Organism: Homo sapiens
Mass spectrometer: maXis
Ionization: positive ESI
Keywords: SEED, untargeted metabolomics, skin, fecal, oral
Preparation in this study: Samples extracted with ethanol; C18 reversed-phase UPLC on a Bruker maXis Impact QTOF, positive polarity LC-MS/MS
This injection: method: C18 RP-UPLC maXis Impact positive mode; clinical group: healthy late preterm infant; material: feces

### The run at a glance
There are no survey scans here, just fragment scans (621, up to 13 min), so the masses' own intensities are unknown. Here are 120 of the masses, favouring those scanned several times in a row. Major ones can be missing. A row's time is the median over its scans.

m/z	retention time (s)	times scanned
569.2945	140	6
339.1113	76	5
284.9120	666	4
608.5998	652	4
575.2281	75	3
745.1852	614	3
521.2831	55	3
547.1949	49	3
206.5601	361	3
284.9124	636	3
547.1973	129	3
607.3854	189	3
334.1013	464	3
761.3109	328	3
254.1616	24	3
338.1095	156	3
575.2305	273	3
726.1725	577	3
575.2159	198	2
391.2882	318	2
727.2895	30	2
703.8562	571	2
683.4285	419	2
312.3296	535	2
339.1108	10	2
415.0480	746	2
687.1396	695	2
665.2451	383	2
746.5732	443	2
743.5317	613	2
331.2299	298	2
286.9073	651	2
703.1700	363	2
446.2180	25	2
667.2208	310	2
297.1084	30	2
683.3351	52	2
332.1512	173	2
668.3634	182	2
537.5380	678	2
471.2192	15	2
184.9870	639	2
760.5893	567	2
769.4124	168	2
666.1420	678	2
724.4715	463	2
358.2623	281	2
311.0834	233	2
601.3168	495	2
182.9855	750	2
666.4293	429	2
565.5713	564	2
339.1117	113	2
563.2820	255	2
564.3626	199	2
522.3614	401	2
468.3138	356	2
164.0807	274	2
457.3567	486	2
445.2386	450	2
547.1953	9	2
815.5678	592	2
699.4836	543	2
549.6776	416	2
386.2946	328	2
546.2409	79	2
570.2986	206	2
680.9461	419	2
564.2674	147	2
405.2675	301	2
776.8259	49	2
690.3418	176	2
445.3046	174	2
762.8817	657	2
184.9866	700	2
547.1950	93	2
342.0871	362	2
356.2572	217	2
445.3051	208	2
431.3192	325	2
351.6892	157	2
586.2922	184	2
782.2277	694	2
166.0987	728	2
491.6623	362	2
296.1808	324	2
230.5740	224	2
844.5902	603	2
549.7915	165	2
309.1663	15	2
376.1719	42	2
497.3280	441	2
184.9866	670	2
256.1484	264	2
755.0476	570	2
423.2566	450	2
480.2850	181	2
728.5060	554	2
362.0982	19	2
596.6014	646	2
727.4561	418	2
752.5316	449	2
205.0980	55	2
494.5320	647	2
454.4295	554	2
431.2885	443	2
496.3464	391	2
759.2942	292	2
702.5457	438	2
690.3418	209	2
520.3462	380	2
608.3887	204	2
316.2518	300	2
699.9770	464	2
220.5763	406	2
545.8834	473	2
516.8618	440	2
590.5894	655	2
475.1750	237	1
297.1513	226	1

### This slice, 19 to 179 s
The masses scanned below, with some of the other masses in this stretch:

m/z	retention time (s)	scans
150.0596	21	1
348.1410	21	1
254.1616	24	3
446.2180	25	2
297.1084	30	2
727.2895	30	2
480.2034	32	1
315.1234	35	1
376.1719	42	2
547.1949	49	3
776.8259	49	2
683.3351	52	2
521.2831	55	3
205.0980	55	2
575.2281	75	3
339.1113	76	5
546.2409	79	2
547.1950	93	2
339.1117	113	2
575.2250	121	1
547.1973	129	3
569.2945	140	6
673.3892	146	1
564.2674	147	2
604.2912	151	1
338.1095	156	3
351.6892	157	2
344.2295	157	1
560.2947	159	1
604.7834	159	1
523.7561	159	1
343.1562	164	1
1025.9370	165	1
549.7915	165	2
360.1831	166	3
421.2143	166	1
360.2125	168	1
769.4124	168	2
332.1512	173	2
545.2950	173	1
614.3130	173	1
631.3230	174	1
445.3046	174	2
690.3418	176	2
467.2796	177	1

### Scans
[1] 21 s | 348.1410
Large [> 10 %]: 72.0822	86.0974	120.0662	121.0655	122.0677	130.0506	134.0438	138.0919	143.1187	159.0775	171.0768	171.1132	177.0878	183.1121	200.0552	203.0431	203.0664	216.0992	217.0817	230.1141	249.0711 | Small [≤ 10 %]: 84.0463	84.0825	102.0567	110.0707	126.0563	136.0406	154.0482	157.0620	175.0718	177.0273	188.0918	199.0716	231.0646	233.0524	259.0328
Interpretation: Precursor loses C5H8O4 to 216.0992. Fragments with one fitting formula: 120.0662 C4H10NO3+, 102.0567 C4H8NO2+, 86.0974 C5H12N+, 84.0825 C5H10N+, 84.0463 C4H6NO+, 72.0822 C4H10N+. Commonly read as 86.0974 (leucine or isoleucine immonium), though other structures fit. Candidate ion formulas, none certain: C13H22N3O8+, score 0.39.

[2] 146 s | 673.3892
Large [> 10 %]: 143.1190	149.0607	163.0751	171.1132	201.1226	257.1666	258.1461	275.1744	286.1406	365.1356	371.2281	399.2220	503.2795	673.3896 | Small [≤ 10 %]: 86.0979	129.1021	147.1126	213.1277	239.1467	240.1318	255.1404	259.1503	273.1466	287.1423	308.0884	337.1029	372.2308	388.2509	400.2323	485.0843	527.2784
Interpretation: [M+H]+ of C29H52N8O10; a weak lead is CCC(C)C(NC(=O)C(CC(=O)O)NC(=O)C(CC(C)C)NC(=O)CN)C(=O)NC(CCC(N)=O)C(=O)NC(CCCCN)C(=O)O or something close to it. Likely class: Carboxylic acids and derivatives.
Annotated peaks:
  673.3896 C29H53N8O10+ (precursor)
  257.1666 C16H21N2O+
  240.1318 C6H18N5O5+
  149.0607 C9H9O2+
  143.1190 C7H15N2O+
  129.1021 C6H13N2O+
  86.0979 C5H12N+
Candidates for C29H52N8O10 [M+H]+, with the chance of each:
  CCC(C)C(NC(=O)C(CC(=O)O)NC(=O)C(CC(C)C)NC(=O)CN)C(=O)NC(CCC(N)=O)C(=O)NC(CCCCN)C(=O)O (0.35)
  other (0.65)

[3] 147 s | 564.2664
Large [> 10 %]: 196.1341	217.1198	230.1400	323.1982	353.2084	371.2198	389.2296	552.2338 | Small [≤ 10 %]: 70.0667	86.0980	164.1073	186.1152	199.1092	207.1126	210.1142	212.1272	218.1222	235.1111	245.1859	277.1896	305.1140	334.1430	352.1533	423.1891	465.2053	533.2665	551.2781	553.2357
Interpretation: Fragments with one fitting formula: 86.0980 C5H12N+, 70.0667 C4H8N+.

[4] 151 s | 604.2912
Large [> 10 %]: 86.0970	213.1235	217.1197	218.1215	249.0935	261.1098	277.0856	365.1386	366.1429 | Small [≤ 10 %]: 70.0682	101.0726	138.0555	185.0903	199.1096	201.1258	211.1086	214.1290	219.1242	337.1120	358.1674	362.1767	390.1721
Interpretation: Fragments with one fitting formula: 101.0726 C4H9N2O+, 86.0970 C5H12N+.

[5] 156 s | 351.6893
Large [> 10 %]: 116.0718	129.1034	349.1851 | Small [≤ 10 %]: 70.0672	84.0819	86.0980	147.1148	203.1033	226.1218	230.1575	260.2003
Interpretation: Fragments with one fitting formula: 116.0718 C5H10NO2+, 70.0672 C4H8N+.

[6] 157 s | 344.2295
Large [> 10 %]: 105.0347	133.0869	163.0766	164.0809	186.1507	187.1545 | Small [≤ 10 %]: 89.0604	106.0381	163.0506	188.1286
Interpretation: Ion formula probably C14H34NO8+. Likely class: Organooxygen compounds.
Annotated peaks:
  188.1286 C9H18NO3+
  186.1507 C10H20NO2+
  163.0766 C10H11O2+
  133.0869 C6H13O3+
  105.0347 C7H5O+
  89.0604 C4H9O2+

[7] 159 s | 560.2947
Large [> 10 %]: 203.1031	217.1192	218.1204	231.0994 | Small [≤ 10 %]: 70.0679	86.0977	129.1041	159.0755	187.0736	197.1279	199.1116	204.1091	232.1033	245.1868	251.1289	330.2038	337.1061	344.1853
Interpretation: Likely formula C24H41N5O10 ([M+H]+, ion C24H42N5O10+). Likely class: Polypeptides.
Annotated peaks:
  344.1853 C15H26N3O6+
  231.0994 C9H15N2O5+
  217.1192 C9H17N2O4+
  203.1031 C8H15N2O4+
  129.1041 C6H13N2O+
  86.0977 C5H12N+
Candidates for C24H41N5O10 [M+H]+, with the chance of each:
  CCC(C)C(NC(=O)C(CCC(=O)O)NC(=O)C(N)C(C)O)C(=O)N1CCCC1C(=O)NC(C(=O)O)C(C)O (in silico) (0.12)
  CC(C)CC(NC(=O)C(CCC(=O)O)NC(=O)C(N)C(C)O)C(=O)N1CCCC1C(=O)NC(C(=O)O)C(C)O (in silico) (0.07)
  other (0.81)

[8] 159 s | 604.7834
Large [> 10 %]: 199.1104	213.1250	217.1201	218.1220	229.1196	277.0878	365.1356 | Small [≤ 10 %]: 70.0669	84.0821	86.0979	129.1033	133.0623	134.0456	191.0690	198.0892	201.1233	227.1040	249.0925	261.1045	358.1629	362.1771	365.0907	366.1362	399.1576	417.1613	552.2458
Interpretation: Fragments with one fitting formula: 86.0979 C5H12N+, 70.0669 C4H8N+.

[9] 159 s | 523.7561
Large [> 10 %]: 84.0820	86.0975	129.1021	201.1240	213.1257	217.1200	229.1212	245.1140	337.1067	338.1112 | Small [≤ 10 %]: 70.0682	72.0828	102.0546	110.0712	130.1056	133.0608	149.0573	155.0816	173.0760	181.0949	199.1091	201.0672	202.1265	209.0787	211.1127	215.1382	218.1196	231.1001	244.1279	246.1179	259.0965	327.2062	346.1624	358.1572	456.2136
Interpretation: Fragments with one fitting formula: 102.0546 C4H8NO2+, 86.0975 C5H12N+, 84.0820 C5H10N+, 72.0828 C4H10N+.

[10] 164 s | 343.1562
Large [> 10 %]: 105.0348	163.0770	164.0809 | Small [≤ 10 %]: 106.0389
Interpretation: Tentatively Di(propylene glycol) dibenzoate, CC(COCC(C)OC(=O)c1ccccc1)OC(=O)c1ccccc1 (C20H22O5, [M+H]+). Likely class: Benzene and substituted derivatives.
Annotated peaks:
  163.0770 C10H11O2+ loss of C10H12O3
  105.0348 C7H5O+
Candidates for C20H22O5 [M+H]+, with the chance of each:
  Di(propylene glycol) dibenzoate, CC(COCC(C)OC(=O)c1ccccc1)OC(=O)c1ccccc1 (0.61)
  2-(2-benzoyloxypropoxy)propyl benzoate, CC(COC(=O)c1ccccc1)OCC(C)OC(=O)c1ccccc1 (0.11)
  3-(3-benzoyloxypropoxy)propyl benzoate, O=C(OCCCOCCCOC(=O)c1ccccc1)c1ccccc1 (0.10)
  2-(1-benzoyloxypropan-2-yloxy)propyl benzoate, CC(COC(=O)c1ccccc1)OC(C)COC(=O)c1ccccc1 (0.09)
  other (0.09)

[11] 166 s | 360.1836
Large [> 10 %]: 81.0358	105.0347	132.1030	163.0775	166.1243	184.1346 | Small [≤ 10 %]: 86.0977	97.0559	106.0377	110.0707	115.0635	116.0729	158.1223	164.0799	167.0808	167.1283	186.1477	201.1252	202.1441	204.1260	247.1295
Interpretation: Ion formula probably C20H26NO5+. This scan alone may not settle the call.
Annotated peaks:
  202.1441 C10H20NO3+ loss of C10H6O2
  184.1346 C10H18NO2+ loss of C10H8O3
  166.1243 C10H16NO+ loss of C10H10O4
  163.0775 C10H11O2+ loss of C10H15NO3
  132.1030 C6H14NO2+
  116.0729 C5H10NO2+
  105.0347 C7H5O+
  86.0977 C5H12N+
  81.0358 C5H5O+

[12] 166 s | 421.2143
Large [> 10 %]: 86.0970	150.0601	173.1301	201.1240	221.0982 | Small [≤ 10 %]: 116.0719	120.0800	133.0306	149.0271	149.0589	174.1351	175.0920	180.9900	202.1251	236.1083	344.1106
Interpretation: Likely formula C17H32N4O6S ([M+H]+, ion C17H33N4O6S+). Likely class: Polypeptides. This scan alone may not settle the call.
Annotated peaks:
  236.1083 C8H18N3O3S+ loss of C9H15NO3
  201.1240 C9H17N2O3+
  175.0920 C7H15N2OS+
  173.1301 C8H17N2O2+
  150.0601 C5H12NO2S+
  149.0271 C5H9O3S+
  133.0306 C8H5O2+
  120.0800 C8H10N+
  116.0719 C5H10NO2+
  86.0970 C5H12N+

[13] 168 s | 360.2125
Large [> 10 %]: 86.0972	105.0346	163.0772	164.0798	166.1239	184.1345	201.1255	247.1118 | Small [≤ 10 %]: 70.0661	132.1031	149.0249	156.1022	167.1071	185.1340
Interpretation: Likely formula C16H29N3O6 ([M+H]+, ion C16H30N3O6+). This scan alone may not settle the call.
Annotated peaks:
  247.1118 C13H15N2O3+
  201.1255 C9H17N2O3+ loss of C7H13NO3
  185.1340 C14H17+
  184.1345 C10H18NO2+ loss of C6H12N2O4
  167.1071 C10H15O2+ loss of C6H15N3O4
  166.1239 C10H16NO+ loss of C6H14N2O5
  163.0772 C10H11O2+
  156.1022 C8H14NO2+
  149.0249 C8H5O3+
  132.1031 C6H14NO2+
  105.0346 C7H5O+
  86.0972 C5H12N+
  70.0661 C4H8N+
Candidates for C16H29N3O6 [M+H]+, with the chance of each:
  Leu-Asp-Leu, CC(C)CC(N)C(=O)NC(CC(=O)O)C(=O)NC(CC(C)C)C(=O)O (0.08)
  Leu-Asp-Ile, CCC(C)C(NC(=O)C(CC(=O)O)NC(=O)C(N)CC(C)C)C(=O)O (0.05)
  other (0.87)

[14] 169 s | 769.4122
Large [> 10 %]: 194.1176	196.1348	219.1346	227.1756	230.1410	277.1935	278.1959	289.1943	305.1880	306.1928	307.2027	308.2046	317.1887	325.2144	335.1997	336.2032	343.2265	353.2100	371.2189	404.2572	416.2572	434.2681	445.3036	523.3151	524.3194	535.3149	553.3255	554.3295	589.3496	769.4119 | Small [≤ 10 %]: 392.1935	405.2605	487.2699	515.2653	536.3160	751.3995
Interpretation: Precursor loses C6H12O6 to 589.3496, C12H20O10 to 445.3036.

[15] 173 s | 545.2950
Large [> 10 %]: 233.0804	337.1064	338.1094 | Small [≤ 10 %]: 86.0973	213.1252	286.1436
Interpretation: The ion is C23H41N6O9+. This scan alone may not settle the call. Much of the strong signal is not assigned to this ion.

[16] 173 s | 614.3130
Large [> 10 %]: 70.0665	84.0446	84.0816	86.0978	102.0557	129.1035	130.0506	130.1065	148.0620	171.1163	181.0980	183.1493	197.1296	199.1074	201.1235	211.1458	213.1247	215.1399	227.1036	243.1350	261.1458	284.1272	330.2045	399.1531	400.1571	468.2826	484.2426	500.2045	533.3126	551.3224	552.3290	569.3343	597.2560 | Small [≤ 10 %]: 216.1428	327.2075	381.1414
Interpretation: Fragments with one fitting formula: 102.0557 C4H8NO2+, 86.0978 C5H12N+, 84.0816 C5H10N+, 70.0665 C4H8N+. Commonly read as 86.0978 (leucine or isoleucine immonium), 84.0816 (lysine or pipecolate immonium), though other structures fit.

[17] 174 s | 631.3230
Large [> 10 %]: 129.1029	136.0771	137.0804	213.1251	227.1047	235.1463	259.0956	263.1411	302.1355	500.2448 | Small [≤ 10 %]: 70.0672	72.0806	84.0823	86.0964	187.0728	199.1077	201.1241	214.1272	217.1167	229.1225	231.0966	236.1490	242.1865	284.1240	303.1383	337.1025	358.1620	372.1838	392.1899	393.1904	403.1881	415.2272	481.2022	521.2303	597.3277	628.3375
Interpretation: Fragments with one fitting formula: 86.0964 C5H12N+, 84.0823 C5H10N+, 72.0806 C4H10N+, 70.0672 C4H8N+.

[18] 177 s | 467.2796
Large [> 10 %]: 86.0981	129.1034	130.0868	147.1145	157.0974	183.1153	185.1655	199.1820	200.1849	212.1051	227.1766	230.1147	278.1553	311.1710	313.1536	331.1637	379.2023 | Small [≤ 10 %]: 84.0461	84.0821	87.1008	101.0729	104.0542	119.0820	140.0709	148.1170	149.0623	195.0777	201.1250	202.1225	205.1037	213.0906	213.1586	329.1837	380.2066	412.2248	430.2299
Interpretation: Ion formula probably C21H40N4NaO6+. This ion alone may not settle the call.
Annotated peaks:
  379.2023 C16H28N4NaO5+ loss of C5H12O
  213.1586 C9H22N2NaO2+
  205.1037 C16H13+
  199.1820 C11H23N2O+
  185.1655 C10H21N2O+
  149.0623 C9H9O2+
  130.0868 C6H12NO2+
  129.1034 C6H13N2O+
  119.0820 C4H11N2O2+
  101.0729 C4H9N2O+
  86.0981 C5H12N+
  84.0821 C5H10N+
  84.0461 C4H6NO+

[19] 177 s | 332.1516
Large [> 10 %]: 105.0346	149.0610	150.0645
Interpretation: C18H18O5, seen as [M+NH4]+; assigned to Diethylene glycol dibenzoate, O=C(OCCOCCOC(=O)c1ccccc1)c1ccccc1. Likely class: Benzene and substituted derivatives.
Annotated peaks:
  149.0610 C9H9O2+ loss of C9H13NO3
  105.0346 C7H5O+ benzoyl
Candidates for C18H18O5 [M+NH4]+, with the chance of each:
  Diethylene glycol dibenzoate, O=C(OCCOCCOC(=O)c1ccccc1)c1ccccc1 (0.97)
  other (0.03)

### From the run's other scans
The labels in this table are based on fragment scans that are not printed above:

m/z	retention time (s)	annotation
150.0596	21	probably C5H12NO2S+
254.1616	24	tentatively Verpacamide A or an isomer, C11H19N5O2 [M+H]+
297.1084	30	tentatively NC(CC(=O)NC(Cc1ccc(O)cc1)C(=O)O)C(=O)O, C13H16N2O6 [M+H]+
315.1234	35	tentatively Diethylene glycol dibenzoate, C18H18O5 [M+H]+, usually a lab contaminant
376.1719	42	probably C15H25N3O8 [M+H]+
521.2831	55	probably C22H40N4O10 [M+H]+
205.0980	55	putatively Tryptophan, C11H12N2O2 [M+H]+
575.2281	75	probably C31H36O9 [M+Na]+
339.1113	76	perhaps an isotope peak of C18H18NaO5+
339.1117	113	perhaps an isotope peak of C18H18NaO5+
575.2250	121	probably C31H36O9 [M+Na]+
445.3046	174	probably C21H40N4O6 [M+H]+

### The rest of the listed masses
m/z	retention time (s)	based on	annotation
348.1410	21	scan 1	unknown
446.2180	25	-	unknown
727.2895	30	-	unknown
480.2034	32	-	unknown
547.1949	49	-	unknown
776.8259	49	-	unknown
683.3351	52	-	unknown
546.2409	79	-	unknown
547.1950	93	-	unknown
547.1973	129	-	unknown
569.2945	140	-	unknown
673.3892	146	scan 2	tentatively CCC(C)C(NC(=O)C(CC(=O)O)NC(=O)C(CC(C)C)NC(=O)CN)C(=O)NC(CCC(N)=O)C(=O)NC(CCCCN)C(=O)O or an isomer, C29H52N8O10 [M+H]+
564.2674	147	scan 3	unknown
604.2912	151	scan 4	unknown
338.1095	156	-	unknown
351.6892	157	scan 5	unknown
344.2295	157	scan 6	tentatively C14H34NO8+
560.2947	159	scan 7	probably C24H41N5O10 [M+H]+
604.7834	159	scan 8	unknown
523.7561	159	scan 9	unknown
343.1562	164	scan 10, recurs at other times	tentatively Di(propylene glycol) dibenzoate, C20H22O5 [M+H]+, usually a lab contaminant (perhaps background, or a peak's tail)
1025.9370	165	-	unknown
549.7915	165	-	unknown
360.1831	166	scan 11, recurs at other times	tentatively C20H26NO5+ (perhaps background, or a peak's tail)
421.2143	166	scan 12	probably C17H32N4O6S [M+H]+
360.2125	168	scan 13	probably C16H29N3O6 [M+H]+
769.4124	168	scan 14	unknown
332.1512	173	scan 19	Diethylene glycol dibenzoate, C18H18O5 [M+NH4]+, usually a lab contaminant
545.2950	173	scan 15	probably C23H41N6O9+ (the spectrum may be mixed)
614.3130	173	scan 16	unknown
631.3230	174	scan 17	unknown
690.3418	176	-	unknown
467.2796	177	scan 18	tentatively C21H40N4NaO6+